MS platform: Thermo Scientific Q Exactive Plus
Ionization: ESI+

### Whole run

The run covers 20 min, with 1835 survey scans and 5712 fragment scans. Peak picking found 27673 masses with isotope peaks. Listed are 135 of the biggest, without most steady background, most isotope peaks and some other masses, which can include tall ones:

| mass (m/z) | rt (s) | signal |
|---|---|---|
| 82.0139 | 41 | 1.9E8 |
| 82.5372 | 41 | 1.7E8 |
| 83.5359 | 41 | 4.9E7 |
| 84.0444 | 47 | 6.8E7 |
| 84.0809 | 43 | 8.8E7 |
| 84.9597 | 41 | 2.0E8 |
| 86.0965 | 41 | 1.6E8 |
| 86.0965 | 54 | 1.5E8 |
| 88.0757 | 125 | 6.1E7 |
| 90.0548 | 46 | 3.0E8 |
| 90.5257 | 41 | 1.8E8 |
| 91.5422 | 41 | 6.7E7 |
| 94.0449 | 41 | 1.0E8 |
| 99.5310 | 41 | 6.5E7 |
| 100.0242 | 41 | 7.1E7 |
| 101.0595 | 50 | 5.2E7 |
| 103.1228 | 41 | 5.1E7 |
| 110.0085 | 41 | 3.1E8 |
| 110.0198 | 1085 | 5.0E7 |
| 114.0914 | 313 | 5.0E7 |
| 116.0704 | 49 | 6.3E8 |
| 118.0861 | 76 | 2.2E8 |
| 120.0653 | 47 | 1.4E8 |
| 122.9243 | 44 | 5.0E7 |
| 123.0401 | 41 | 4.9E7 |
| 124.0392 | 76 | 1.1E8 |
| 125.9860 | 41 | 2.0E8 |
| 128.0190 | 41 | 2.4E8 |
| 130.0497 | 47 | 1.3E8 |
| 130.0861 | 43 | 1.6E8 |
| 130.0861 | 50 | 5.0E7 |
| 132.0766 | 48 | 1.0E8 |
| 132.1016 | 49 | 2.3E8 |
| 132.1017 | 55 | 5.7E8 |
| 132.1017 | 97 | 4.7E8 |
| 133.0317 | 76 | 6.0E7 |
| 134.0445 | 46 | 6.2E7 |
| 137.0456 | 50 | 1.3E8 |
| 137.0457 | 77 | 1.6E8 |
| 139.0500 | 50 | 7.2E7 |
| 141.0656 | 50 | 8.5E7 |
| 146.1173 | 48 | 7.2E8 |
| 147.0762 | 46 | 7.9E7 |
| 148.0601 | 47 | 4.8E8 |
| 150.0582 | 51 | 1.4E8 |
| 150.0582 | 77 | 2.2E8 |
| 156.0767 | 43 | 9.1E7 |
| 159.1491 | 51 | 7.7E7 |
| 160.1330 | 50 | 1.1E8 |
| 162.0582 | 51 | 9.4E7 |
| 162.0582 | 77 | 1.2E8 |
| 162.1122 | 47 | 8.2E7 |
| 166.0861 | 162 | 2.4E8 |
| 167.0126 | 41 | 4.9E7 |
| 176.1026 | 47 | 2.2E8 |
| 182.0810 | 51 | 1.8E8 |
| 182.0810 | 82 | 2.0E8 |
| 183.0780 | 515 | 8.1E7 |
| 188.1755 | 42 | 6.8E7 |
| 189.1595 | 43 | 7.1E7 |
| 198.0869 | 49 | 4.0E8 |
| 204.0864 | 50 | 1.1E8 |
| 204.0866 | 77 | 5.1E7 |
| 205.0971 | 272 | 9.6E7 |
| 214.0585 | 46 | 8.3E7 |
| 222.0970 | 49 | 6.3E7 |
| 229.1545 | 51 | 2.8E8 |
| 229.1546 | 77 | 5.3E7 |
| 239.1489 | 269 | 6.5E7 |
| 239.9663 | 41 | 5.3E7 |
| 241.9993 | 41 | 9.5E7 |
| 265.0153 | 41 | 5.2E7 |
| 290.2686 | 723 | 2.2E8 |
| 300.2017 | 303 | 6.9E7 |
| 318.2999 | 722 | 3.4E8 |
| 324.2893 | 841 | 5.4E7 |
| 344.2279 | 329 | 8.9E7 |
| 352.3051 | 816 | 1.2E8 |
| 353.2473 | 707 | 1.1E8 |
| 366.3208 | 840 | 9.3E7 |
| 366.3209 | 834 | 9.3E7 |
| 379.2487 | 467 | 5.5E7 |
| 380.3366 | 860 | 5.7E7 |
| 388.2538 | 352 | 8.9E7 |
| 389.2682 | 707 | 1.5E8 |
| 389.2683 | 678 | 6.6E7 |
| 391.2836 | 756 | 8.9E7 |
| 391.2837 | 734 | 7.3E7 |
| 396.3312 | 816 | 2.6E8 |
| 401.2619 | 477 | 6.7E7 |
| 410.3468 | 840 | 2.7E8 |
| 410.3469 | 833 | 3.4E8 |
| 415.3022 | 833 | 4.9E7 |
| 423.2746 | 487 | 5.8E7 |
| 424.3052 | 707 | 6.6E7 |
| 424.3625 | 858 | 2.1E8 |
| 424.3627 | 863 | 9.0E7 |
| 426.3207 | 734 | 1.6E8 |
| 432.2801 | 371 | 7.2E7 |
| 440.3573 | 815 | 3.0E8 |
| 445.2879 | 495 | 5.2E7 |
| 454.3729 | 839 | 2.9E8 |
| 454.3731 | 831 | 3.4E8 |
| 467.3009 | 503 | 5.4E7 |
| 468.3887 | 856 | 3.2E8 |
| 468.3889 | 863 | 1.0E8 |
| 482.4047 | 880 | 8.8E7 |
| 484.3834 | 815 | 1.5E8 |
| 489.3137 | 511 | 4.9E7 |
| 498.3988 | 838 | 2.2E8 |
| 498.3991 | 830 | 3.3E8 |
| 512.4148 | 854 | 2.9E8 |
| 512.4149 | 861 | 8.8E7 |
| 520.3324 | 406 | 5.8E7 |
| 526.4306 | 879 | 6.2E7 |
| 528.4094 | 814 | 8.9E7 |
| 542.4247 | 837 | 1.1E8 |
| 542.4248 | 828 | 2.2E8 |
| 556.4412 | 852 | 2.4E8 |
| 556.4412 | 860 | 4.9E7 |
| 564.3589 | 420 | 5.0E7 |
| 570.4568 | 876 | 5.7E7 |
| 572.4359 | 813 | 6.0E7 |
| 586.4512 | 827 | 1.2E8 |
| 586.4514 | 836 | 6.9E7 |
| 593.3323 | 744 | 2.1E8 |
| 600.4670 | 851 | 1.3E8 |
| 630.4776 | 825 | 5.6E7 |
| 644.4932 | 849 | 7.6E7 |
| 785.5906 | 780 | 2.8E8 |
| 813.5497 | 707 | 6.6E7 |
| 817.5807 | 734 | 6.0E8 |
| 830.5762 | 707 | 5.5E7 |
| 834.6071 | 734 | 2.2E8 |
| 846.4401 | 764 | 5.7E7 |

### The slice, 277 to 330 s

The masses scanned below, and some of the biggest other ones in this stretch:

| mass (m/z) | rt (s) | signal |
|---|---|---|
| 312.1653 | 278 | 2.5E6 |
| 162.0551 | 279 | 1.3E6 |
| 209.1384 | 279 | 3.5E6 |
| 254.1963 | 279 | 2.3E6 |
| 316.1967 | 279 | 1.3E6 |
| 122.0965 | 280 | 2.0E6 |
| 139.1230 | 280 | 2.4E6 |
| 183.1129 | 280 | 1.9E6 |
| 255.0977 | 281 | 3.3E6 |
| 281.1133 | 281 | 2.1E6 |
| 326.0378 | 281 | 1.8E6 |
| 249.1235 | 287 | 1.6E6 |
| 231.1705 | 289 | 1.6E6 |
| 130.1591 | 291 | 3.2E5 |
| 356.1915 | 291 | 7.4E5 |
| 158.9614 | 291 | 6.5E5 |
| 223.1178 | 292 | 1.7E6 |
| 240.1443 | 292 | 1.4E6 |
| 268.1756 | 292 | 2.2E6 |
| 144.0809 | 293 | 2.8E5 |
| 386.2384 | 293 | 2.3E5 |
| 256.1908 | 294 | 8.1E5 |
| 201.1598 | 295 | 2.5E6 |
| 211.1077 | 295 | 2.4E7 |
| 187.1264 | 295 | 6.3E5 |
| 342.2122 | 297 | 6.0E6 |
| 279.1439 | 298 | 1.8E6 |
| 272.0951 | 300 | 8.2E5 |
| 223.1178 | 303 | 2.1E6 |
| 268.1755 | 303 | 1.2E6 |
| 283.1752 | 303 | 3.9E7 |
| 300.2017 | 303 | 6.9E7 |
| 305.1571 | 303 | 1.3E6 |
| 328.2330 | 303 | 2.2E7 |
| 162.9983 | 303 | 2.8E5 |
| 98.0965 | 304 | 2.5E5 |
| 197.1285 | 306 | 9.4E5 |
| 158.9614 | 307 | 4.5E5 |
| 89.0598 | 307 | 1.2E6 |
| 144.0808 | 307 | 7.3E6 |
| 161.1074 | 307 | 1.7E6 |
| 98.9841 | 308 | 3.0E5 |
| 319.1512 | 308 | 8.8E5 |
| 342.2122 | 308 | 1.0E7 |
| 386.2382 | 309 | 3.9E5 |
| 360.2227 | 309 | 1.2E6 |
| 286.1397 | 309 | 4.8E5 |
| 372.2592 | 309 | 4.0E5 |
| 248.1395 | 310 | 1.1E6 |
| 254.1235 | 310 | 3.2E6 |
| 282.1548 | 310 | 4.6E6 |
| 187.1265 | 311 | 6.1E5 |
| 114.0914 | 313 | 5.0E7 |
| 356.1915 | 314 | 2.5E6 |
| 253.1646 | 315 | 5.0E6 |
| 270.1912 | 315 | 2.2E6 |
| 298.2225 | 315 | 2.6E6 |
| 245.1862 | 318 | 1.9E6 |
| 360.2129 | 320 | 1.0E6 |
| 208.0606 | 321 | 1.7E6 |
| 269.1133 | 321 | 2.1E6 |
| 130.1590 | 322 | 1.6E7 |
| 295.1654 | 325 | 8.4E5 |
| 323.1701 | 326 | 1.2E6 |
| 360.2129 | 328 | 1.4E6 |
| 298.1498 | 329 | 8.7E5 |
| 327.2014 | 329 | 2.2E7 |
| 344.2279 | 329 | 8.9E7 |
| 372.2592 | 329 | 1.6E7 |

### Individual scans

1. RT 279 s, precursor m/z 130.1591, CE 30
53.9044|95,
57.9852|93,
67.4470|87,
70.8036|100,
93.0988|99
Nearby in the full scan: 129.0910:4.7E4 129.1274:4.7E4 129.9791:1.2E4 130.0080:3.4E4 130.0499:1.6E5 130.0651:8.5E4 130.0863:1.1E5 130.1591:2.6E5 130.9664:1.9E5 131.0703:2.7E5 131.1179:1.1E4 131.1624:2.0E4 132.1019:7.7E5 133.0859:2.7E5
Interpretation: The ion is C8H20N+. Some main peaks are unassigned, so the spectrum may be mixed. The spectrum may be mixed.

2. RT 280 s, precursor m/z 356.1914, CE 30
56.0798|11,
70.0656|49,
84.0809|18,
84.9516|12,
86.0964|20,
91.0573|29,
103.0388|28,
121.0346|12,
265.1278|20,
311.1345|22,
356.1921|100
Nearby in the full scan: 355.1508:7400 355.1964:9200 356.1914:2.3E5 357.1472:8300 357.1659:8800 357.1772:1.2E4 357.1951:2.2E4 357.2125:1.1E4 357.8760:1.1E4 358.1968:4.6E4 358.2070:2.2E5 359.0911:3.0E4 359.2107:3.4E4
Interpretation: Losses from the precursor: C2H7N to 311.1345, C3H9NO2 to 265.1278. By mass alone: 103.0388 C4H7O3+, 86.0964 C5H12N+, 84.0809 C5H10N+, 70.0656 C4H8N+. Possible markers: 86.0964 (leucine or isoleucine immonium), 84.0809 (lysine or pipecolate immonium), 70.0656 (proline immonium).

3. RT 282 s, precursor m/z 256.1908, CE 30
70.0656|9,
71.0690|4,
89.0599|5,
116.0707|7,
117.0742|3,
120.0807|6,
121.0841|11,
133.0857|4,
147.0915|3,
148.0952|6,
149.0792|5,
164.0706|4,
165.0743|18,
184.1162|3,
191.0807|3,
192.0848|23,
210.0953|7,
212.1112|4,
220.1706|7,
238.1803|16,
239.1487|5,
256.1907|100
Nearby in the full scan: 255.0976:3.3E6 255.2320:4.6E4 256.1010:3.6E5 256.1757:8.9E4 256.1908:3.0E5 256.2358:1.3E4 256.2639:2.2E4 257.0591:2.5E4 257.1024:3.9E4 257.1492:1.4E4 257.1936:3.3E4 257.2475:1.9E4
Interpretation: The ion is C14H26NO3+. This scan alone may not settle the call. The spectrum may be mixed.

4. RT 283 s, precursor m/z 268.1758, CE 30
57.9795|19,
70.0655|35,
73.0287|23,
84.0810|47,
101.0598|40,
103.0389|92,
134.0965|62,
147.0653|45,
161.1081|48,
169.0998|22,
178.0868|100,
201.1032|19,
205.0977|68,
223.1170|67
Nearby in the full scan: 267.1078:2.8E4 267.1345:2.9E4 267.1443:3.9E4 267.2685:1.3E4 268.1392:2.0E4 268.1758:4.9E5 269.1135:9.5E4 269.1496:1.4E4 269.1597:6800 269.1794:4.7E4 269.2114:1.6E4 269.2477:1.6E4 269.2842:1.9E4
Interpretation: Losses from the precursor: C2H7N to 223.1170.

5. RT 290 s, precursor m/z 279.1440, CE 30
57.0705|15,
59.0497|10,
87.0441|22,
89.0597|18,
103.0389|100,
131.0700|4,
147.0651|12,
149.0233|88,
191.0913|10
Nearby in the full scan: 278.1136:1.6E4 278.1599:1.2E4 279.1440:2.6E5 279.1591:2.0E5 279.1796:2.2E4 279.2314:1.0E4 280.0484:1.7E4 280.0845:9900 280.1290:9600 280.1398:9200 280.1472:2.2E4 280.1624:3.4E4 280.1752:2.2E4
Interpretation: Likely formula C12H22O7 ([M+H]+, ion C12H23O7+). The spectrum may be mixed.
Assigned peaks:
  57.0705 C4H9+
  59.0497 C3H7O+
  87.0441 C4H7O2+
  89.0597 C4H9O2+
  103.0389 C4H7O3+
  131.0700 C6H11O3+
  147.0651 C6H11O4+
  149.0233 C8H5O3+
  191.0913 C8H15O5+ (loss of C4H8O2)
Structure candidates for C12H22O7 [M+H]+, most likely first:
  1,4,7,10,13,16-hexaoxacyclooctadecan-2-one, O=C1COCCOCCOCCOCCOCCO1 (0.44)
  C1=COCCOOCCOCCOCCOCCO1 (in silico) (0.03)
  none of these (0.53)

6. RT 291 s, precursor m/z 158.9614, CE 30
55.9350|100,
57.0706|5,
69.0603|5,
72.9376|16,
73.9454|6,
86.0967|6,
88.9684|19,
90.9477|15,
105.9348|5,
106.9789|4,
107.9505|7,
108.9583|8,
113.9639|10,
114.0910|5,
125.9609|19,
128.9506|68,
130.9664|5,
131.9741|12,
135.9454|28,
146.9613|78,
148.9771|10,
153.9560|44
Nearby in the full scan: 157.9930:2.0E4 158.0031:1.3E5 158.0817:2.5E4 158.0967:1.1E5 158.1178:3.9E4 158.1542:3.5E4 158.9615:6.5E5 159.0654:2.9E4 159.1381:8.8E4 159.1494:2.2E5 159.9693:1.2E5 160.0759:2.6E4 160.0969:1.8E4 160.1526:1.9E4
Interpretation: Likely salt cluster ion.

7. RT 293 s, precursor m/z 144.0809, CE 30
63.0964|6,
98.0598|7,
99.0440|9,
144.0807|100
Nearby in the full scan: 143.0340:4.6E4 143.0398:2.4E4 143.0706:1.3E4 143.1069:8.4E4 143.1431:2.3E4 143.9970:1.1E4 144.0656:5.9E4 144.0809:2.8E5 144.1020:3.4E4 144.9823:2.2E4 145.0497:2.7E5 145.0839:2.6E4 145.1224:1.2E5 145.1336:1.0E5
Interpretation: Ion formula probably C10H10N+.

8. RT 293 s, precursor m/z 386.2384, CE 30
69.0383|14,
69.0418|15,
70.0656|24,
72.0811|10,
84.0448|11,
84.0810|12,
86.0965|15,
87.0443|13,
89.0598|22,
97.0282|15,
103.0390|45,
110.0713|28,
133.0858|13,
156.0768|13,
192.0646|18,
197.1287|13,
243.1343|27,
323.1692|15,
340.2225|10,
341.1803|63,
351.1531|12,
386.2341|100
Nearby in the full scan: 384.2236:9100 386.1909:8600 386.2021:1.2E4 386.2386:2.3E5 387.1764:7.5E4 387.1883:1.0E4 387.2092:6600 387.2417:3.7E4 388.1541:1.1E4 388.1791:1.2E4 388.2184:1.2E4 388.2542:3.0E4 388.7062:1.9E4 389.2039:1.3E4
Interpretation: Losses from the precursor: C2H7N to 341.1803. By mass alone: 156.0768 C6H10N3O2+, 110.0713 C5H8N3+, 103.0390 C4H7O3+, 97.0282 C5H5O2+, 89.0598 C4H9O2+, 87.0443 C4H7O2+, 86.0965 C5H12N+, 84.0810 C5H10N+, 84.0448 C4H6NO+, 72.0811 C4H10N+, 70.0656 C4H8N+. Possible markers: 110.0713 (histidine immonium), 89.0598 (polyethylene glycol unit), 86.0965 (leucine or isoleucine immonium).

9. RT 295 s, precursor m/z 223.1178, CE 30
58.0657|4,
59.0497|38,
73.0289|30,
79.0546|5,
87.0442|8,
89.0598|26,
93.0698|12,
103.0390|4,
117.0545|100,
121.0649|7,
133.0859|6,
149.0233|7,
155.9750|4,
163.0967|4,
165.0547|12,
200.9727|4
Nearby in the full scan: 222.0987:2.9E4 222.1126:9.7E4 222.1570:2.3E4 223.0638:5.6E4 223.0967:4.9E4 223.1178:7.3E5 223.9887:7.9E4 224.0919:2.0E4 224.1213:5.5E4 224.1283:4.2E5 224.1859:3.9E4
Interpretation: Likely formula C9H18O6 ([M+H]+, ion C9H19O6+).
Assigned peaks:
  59.0497 C3H7O+
  73.0289 C3H5O2+
  79.0546 C6H7+
  87.0442 C4H7O2+
  89.0598 C4H9O2+
  93.0698 C7H9+
  103.0390 C4H7O3+
  117.0545 C5H9O3+
  121.0649 C8H9O+
  163.0967 C7H15O4+ (loss of C2H4O2)
Structure candidates for C9H18O6 [M+H]+, most likely first:
  methyl 2-[2-[2-(2-hydroxyethoxy)ethoxy]ethoxy]acetate, COC(=O)COCCOCCOCCO (0.09)
  2-[2-(2-hydroxyethoxy)ethoxy]ethyl 2-methoxyacetate, COCC(=O)OCCOCCOCCO (0.04)
  none of these (0.87)

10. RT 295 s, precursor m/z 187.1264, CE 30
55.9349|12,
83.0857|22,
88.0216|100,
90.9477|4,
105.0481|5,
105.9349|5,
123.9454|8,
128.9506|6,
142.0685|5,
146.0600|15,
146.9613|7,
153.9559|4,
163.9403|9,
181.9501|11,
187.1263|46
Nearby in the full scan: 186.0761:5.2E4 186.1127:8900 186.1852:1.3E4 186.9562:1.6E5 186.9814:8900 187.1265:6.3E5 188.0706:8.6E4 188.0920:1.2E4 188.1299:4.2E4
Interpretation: [M+H]+ of C9H18N2S; a weak lead is 3-cyclohexyl-1,1-dimethylthiourea, CN(C)C(=S)NC1CCCCC1 or something close to it.
Assigned peaks:
  83.0857 C6H11+
  88.0216 C3H6NS+ (loss of C6H13N)
  105.0481 C3H9N2S+ (loss of C6H10)
  142.0685 C7H12NS+ (loss of C2H7N)
  187.1263 C9H19N2S+ precursor
Structure candidates for C9H18N2S [M+H]+, most likely first:
  3-cyclohexyl-1,1-dimethylthiourea, CN(C)C(=S)NC1CCCCC1 (0.46)
  none of these (0.54)

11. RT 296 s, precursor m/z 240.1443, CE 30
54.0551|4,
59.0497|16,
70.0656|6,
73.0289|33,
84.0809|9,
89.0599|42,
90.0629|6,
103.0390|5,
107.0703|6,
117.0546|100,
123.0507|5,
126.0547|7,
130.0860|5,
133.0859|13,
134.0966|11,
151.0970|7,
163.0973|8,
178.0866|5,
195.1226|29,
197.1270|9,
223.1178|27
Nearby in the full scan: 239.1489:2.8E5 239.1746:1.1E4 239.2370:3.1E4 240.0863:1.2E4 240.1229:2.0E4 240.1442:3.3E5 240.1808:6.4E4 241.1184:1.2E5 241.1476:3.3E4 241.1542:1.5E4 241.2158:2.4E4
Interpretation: Comes out with scan 9, and together they fit one molecule, C9H18O6, as [M+H]+ there and [M+NH4]+ here. The ion is then C9H22NO6+.
Assigned peaks:
  59.0497 C3H7O+
  73.0289 C3H5O2+
  89.0599 C4H9O2+
  103.0390 C4H7O3+
  107.0703 C4H11O3+
  117.0546 C5H9O3+
  151.0970 C6H15O4+ (loss of C3H7NO2)
  163.0973 C7H15O4+ (loss of C2H7NO2)
  195.1226 C8H19O5+ (loss of CH3NO)
  223.1178 C9H19O6+ (loss of NH3)

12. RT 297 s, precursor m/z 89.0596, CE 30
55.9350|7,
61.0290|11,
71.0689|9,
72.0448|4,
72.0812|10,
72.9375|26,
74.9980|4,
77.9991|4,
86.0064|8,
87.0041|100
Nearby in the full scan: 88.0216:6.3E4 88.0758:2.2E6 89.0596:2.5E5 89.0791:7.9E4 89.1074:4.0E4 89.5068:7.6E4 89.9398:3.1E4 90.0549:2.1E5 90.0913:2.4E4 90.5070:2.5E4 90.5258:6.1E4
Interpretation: The ion is C4H9O2+. Possibly formed in the source. Some main peaks are unassigned, so the spectrum may be mixed.

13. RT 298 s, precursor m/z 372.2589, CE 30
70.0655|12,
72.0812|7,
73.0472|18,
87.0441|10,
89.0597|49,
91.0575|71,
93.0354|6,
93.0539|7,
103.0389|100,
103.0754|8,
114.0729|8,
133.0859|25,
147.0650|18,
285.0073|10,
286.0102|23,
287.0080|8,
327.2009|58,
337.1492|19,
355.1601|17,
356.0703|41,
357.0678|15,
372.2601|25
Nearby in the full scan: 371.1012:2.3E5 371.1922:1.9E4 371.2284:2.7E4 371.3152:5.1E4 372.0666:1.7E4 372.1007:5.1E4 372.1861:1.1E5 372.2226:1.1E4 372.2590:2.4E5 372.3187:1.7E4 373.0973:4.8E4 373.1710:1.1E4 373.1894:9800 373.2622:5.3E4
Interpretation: Ion formula probably C16H38NO8+.
Assigned peaks:
  87.0441 C4H7O2+
  89.0597 C4H9O2+
  93.0539 C3H9O3+
  103.0389 C4H7O3+
  103.0754 C5H11O2+
  147.0650 C6H11O4+
  327.2009 C14H31O8+ (loss of C2H7N)
  372.2601 C16H38NO8+ precursor

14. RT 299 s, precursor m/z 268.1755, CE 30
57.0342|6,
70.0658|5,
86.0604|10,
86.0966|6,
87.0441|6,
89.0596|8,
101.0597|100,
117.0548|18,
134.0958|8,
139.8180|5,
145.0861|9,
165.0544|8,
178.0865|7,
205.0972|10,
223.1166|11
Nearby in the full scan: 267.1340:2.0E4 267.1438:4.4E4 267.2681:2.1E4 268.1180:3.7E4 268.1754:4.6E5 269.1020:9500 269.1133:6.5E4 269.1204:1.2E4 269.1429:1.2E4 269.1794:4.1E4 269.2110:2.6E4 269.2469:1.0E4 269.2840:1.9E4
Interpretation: Likely formula C11H22O6 ([M+NH4]+, ion C11H26NO6+).
Assigned peaks:
  57.0342 C3H5O+
  87.0441 C4H7O2+
  89.0596 C4H9O2+
  101.0597 C5H9O2+
  117.0548 C5H9O3+
  145.0861 C7H13O3+
  223.1166 C9H19O6+ (loss of C2H7N)
Structure candidates for C11H22O6 [M+NH4]+, most likely first:
  2-[2-[2-(2-hydroxyethoxy)ethoxy]ethoxy]ethyl propanoate, CCC(=O)OCCOCCOCCOCCO (0.46)
  none of these (0.54)

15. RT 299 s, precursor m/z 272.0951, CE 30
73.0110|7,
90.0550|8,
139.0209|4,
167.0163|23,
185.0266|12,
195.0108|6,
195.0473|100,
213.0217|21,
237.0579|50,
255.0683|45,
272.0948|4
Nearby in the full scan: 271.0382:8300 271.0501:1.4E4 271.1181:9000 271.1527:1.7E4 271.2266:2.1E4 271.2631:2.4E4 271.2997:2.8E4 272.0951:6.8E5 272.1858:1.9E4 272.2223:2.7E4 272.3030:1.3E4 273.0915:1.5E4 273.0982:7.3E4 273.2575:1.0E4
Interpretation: Ion formula probably C12H18NO4S+.
Assigned peaks:
  73.0110 C3H5S+
  139.0209 C7H7OS+
  167.0163 C8H7O2S+
  185.0266 C8H9O3S+ (loss of C4H9NO)
  195.0108 C9H7O3S+
  195.0473 C10H11O2S+ (loss of C2H7NO2)
  213.0217 C9H9O4S+ (loss of C3H9N)
  237.0579 C12H13O3S+ (loss of H2O + NH3)
  255.0683 C12H15O4S+ (loss of NH3)
  272.0948 C12H18NO4S+ precursor

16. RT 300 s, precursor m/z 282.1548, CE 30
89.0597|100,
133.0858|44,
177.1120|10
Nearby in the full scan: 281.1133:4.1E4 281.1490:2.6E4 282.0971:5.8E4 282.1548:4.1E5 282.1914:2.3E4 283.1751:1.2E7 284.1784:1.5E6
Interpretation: The ion is C11H24NO7+.
Assigned peaks:
  89.0597 C4H9O2+
  177.1120 C8H17O4+

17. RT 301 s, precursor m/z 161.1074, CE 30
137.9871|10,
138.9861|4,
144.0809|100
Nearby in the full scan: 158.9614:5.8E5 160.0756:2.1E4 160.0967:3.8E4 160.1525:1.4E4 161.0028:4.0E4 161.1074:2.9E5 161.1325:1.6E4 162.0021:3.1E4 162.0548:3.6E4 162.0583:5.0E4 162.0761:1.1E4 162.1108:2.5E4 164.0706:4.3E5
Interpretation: Likely formula C10H12N2 ([M+H]+, ion C10H13N2+). Class: Indoles and derivatives.
Assigned peaks:
  144.0809 C10H10N+ (loss of NH3)
Structure candidates for C10H12N2 [M+H]+, most likely first:
  Tryptamine, NCCc1c[nH]c2ccccc12 (0.47)
  none of these (0.53)

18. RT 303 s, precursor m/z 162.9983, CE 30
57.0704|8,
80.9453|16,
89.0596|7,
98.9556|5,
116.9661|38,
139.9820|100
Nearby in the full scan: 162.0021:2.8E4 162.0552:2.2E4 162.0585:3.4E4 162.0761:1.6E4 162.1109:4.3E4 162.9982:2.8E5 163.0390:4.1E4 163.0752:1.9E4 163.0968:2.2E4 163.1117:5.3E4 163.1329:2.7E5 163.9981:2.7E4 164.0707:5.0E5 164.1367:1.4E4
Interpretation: Likely inorganic or metal-containing ion. The spectrum may be mixed.

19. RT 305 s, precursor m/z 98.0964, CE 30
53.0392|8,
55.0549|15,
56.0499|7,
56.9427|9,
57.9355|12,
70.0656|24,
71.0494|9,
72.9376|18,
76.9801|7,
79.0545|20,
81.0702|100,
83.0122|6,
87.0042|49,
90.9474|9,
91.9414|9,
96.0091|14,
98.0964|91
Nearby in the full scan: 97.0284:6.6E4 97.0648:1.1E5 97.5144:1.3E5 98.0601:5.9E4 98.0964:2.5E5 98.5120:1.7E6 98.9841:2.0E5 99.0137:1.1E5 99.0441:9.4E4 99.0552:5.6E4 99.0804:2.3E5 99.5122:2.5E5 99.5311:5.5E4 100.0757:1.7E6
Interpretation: The ion is C6H12N+.
Assigned peaks:
  53.0392 C4H5+ (loss of C2H7N)
  55.0549 C4H7+ (loss of C2H5N)
  56.0499 C3H6N+ (loss of C3H6)
  70.0656 C4H8N+ (loss of C2H4)
  81.0702 C6H9+ (loss of NH3)
  98.0964 C6H12N+ precursor

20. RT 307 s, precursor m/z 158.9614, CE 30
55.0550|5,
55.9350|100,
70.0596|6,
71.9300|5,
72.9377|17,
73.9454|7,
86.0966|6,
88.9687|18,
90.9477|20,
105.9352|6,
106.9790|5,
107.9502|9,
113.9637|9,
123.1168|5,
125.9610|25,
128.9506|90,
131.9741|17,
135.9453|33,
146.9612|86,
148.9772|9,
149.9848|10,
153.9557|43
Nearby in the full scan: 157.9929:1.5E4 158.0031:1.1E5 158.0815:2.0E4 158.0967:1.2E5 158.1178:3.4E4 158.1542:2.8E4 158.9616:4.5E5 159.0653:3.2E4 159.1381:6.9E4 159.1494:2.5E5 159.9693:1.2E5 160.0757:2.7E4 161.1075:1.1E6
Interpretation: Likely salt cluster ion.

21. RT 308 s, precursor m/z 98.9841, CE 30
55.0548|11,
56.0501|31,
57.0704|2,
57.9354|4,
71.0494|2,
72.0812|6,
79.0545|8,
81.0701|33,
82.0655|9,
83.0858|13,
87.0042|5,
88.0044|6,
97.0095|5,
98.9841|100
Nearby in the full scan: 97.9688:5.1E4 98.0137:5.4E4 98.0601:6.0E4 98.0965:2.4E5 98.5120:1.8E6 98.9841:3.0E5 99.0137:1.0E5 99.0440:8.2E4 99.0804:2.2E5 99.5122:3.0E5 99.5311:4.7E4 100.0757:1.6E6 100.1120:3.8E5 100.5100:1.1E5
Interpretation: No annotation. The spectrum may be mixed.

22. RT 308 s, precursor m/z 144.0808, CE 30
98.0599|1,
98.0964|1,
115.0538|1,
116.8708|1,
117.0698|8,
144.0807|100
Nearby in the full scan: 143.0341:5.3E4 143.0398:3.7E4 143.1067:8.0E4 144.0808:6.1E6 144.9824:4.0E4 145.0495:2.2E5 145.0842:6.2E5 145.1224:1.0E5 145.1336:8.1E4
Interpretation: Elutes with scan 17, and the two masses fit one molecule, C10H12N2, as [M+H]+ there and [M+H-NH3]+ here. The ion is then C10H10N+.
Assigned peaks:
  115.0538 C9H7+ (loss of CH3N)
  117.0698 C9H9+ (loss of HCN)
  144.0807 C10H10N+ precursor

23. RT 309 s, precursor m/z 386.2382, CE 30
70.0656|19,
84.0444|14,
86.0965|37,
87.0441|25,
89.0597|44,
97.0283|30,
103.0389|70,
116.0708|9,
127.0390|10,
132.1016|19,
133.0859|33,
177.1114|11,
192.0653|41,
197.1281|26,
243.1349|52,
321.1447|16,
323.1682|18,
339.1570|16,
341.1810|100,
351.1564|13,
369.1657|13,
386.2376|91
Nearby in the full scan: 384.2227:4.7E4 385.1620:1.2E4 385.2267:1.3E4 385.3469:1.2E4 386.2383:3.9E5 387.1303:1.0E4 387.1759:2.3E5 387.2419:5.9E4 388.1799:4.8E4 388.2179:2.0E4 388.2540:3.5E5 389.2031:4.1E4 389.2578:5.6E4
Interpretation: The ion is C16H36NO9+. This scan alone may not settle the call.
Assigned peaks:
  87.0441 C4H7O2+
  89.0597 C4H9O2+
  97.0283 C5H5O2+
  103.0389 C4H7O3+
  127.0390 C6H7O3+
  177.1114 C8H17O4+
  192.0653 C10H10NO3+
  341.1810 C14H29O9+ (loss of C2H7N)
  386.2376 C16H36NO9+ precursor

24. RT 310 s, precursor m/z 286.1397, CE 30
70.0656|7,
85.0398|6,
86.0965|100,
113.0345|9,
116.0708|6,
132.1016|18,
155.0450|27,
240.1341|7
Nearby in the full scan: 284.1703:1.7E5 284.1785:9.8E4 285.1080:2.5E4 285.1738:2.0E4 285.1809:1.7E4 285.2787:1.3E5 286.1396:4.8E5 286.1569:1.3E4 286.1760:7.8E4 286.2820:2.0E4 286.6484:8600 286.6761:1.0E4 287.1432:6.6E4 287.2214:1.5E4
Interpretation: Likely formula C12H19N3O5 ([M+H]+, ion C12H20N3O5+). Class: Carboxylic acids and derivatives.
Assigned peaks:
  70.0656 C4H8N+
  85.0398 C3H5N2O+
  86.0965 C5H12N+
  113.0345 C4H5N2O2+
  116.0708 C5H10NO2+
  132.1016 C6H14NO2+
  155.0450 C6H7N2O3+
  240.1341 C11H18N3O3+ (loss of CH2O2)
Structure candidates for C12H19N3O5 [M+H]+, most likely first:
  CC(C)CC(NC(=O)CCC1NC(=O)NC1=O)C(=O)O (0.26)
  none of these (0.74)

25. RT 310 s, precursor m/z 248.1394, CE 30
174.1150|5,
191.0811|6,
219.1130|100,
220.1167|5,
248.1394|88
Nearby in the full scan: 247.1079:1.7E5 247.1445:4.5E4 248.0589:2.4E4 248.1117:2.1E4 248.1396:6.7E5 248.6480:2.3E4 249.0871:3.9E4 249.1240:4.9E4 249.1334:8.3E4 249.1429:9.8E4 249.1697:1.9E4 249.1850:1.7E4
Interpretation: The ion is C13H18N3O2+. This ion alone may not settle the call.
Assigned peaks:
  191.0811 C10H11N2O2+ (loss of C3H7N)
  219.1130 C12H15N2O2+ (loss of CH3N)
  248.1394 C13H18N3O2+ precursor

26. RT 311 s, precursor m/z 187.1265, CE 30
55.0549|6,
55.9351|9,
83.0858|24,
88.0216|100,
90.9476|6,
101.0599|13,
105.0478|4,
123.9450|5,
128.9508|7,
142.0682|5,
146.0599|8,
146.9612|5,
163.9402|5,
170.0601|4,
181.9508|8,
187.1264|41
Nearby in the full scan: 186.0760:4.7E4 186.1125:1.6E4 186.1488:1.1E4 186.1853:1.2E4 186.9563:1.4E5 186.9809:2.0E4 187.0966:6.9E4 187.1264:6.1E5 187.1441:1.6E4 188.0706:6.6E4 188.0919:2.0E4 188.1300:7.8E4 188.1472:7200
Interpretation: [M+H]+ of C9H18N2S; a weak lead is 3-cyclohexyl-1,1-dimethylthiourea, CN(C)C(=S)NC1CCCCC1 or something close to it.
Assigned peaks:
  55.0549 C4H7+
  83.0858 C6H11+
  88.0216 C3H6NS+ (loss of C6H13N)
  105.0478 C3H9N2S+ (loss of C6H10)
  142.0682 C7H12NS+ (loss of C2H7N)
  187.1264 C9H19N2S+ precursor
Structure candidates for C9H18N2S [M+H]+, most likely first:
  3-cyclohexyl-1,1-dimethylthiourea, CN(C)C(=S)NC1CCCCC1 (0.46)
  none of these (0.54)

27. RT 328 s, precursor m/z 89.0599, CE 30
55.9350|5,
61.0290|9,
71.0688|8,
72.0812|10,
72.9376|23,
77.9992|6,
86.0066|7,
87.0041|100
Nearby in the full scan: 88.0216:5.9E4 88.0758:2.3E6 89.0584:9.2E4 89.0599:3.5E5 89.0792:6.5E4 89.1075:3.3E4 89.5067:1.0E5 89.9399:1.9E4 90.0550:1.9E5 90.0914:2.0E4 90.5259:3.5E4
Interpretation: The ion is C4H9O2+. This scan alone may not settle the call. Some main peaks are unassigned, so the spectrum may be mixed. The spectrum may be mixed.

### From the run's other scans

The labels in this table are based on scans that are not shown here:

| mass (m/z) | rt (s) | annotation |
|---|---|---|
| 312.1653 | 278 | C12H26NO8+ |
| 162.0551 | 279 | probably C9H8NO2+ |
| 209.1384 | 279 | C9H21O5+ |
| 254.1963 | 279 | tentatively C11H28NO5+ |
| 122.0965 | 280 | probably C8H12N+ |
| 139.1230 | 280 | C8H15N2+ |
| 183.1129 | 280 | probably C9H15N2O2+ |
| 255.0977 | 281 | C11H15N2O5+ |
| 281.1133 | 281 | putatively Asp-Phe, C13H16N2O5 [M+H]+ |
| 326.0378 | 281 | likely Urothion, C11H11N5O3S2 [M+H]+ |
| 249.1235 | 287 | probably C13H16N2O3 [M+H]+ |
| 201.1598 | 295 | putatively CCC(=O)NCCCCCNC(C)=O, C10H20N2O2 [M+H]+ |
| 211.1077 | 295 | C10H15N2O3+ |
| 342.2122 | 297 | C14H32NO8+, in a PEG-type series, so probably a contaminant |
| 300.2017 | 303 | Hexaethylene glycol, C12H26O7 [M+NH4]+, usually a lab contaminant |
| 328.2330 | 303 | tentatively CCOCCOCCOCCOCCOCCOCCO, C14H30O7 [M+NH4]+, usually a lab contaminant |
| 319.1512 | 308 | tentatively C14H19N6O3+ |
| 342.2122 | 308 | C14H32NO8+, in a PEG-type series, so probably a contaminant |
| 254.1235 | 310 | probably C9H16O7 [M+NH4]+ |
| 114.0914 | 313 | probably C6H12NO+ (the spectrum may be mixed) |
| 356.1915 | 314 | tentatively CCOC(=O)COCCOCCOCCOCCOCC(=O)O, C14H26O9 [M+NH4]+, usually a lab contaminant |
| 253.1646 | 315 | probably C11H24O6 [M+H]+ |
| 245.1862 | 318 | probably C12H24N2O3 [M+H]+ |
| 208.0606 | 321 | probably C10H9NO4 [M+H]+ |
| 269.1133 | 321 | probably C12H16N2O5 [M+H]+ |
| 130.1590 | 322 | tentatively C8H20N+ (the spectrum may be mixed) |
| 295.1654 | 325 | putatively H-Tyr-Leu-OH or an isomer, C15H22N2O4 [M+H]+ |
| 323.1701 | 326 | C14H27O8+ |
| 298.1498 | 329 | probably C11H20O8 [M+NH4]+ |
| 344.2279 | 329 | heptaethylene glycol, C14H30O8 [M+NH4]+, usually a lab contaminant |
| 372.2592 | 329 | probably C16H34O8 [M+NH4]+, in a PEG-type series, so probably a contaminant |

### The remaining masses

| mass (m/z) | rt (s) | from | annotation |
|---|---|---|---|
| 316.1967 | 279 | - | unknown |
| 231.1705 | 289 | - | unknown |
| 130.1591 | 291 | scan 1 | probably C8H20N+ (the spectrum may be mixed) |
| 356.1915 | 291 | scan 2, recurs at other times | unknown (perhaps background, or a peak's tail) |
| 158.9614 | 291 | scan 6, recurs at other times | probably a salt cluster ion (perhaps background, or a peak's tail) |
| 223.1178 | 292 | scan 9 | probably C9H18O6 [M+H]+ |
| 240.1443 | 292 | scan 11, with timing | probably [M+NH4]+ of the molecule that gives 223.1178 (C9H18O6) |
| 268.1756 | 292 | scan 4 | unknown |
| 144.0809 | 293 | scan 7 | tentatively C10H10N+ |
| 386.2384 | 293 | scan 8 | unknown |
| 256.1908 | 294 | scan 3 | probably C14H26NO3+ (the spectrum may be mixed) |
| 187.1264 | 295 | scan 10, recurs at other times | tentatively 3-cyclohexyl-1,1-dimethylthiourea or an isomer, C9H18N2S [M+H]+ (perhaps background, or a peak's tail) |
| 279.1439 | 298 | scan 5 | probably C12H22O7 [M+H]+ (the spectrum may be mixed) |
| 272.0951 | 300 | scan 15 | tentatively C12H18NO4S+ |
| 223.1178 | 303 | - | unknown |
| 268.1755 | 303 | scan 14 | probably C11H22O6 [M+NH4]+ |
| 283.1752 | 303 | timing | probably [M+H]+ of the molecule that gives 300.2017 (Hexaethylene glycol), usually a lab contaminant |
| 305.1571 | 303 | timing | probably [M+Na]+ of the molecule that gives 300.2017 (Hexaethylene glycol), usually a lab contaminant |
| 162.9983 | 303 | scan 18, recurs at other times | probably an inorganic or metal-containing ion (perhaps background, or a peak's tail) |
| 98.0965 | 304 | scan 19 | C6H12N+ |
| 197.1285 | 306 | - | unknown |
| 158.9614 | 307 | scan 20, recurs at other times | probably a salt cluster ion (perhaps background, or a peak's tail) |
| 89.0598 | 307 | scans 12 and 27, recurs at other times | probably C4H9O2+ (the spectrum may be mixed) (perhaps background, or a peak's tail) |
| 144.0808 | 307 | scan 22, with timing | probably [M+H-NH3]+ of the molecule that gives 161.1074 (C10H12N2) |
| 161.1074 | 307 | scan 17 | probably C10H12N2 [M+H]+ |
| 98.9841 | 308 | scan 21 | unknown |
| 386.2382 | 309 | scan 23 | probably C16H36NO9+ |
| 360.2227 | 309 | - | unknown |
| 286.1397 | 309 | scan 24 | probably C12H19N3O5 [M+H]+ |
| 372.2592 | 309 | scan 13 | tentatively C16H38NO8+ |
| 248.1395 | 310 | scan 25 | probably C13H18N3O2+ |
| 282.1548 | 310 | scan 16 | C11H24NO7+ |
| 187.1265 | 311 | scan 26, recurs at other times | tentatively 3-cyclohexyl-1,1-dimethylthiourea or an isomer, C9H18N2S [M+H]+ (perhaps background, or a peak's tail) |
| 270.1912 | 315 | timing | probably [M+NH4]+ of the molecule that gives 253.1646 (C11H24O6) |
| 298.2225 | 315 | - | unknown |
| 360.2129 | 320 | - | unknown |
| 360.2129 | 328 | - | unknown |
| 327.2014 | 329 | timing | probably [M+H]+ of the molecule that gives 344.2279 (heptaethylene glycol), usually a lab contaminant |

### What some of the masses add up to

- At 292 s, 2 masses probably come from one molecule, C9H18O6: 223.1178 [M+H]+ and 240.1443 [M+NH4]+.
- At 303 s, 3 masses probably come from one molecule, Hexaethylene glycol (C12H26O7), usually a lab contaminant: 300.2017 [M+NH4]+, 283.1752 [M+H]+ and 305.1571 [M+Na]+.
- At 307 s, 2 masses probably come from one molecule, C10H12N2: 161.1074 [M+H]+ and 144.0808 [M+H-NH3]+.
- At 315 s, 2 masses probably come from one molecule, C11H24O6: 253.1646 [M+H]+ and 270.1912 [M+NH4]+.
- At 329 s, 2 masses probably come from one molecule, heptaethylene glycol (C14H30O8), usually a lab contaminant: 344.2279 [M+NH4]+ and 327.2014 [M+H]+.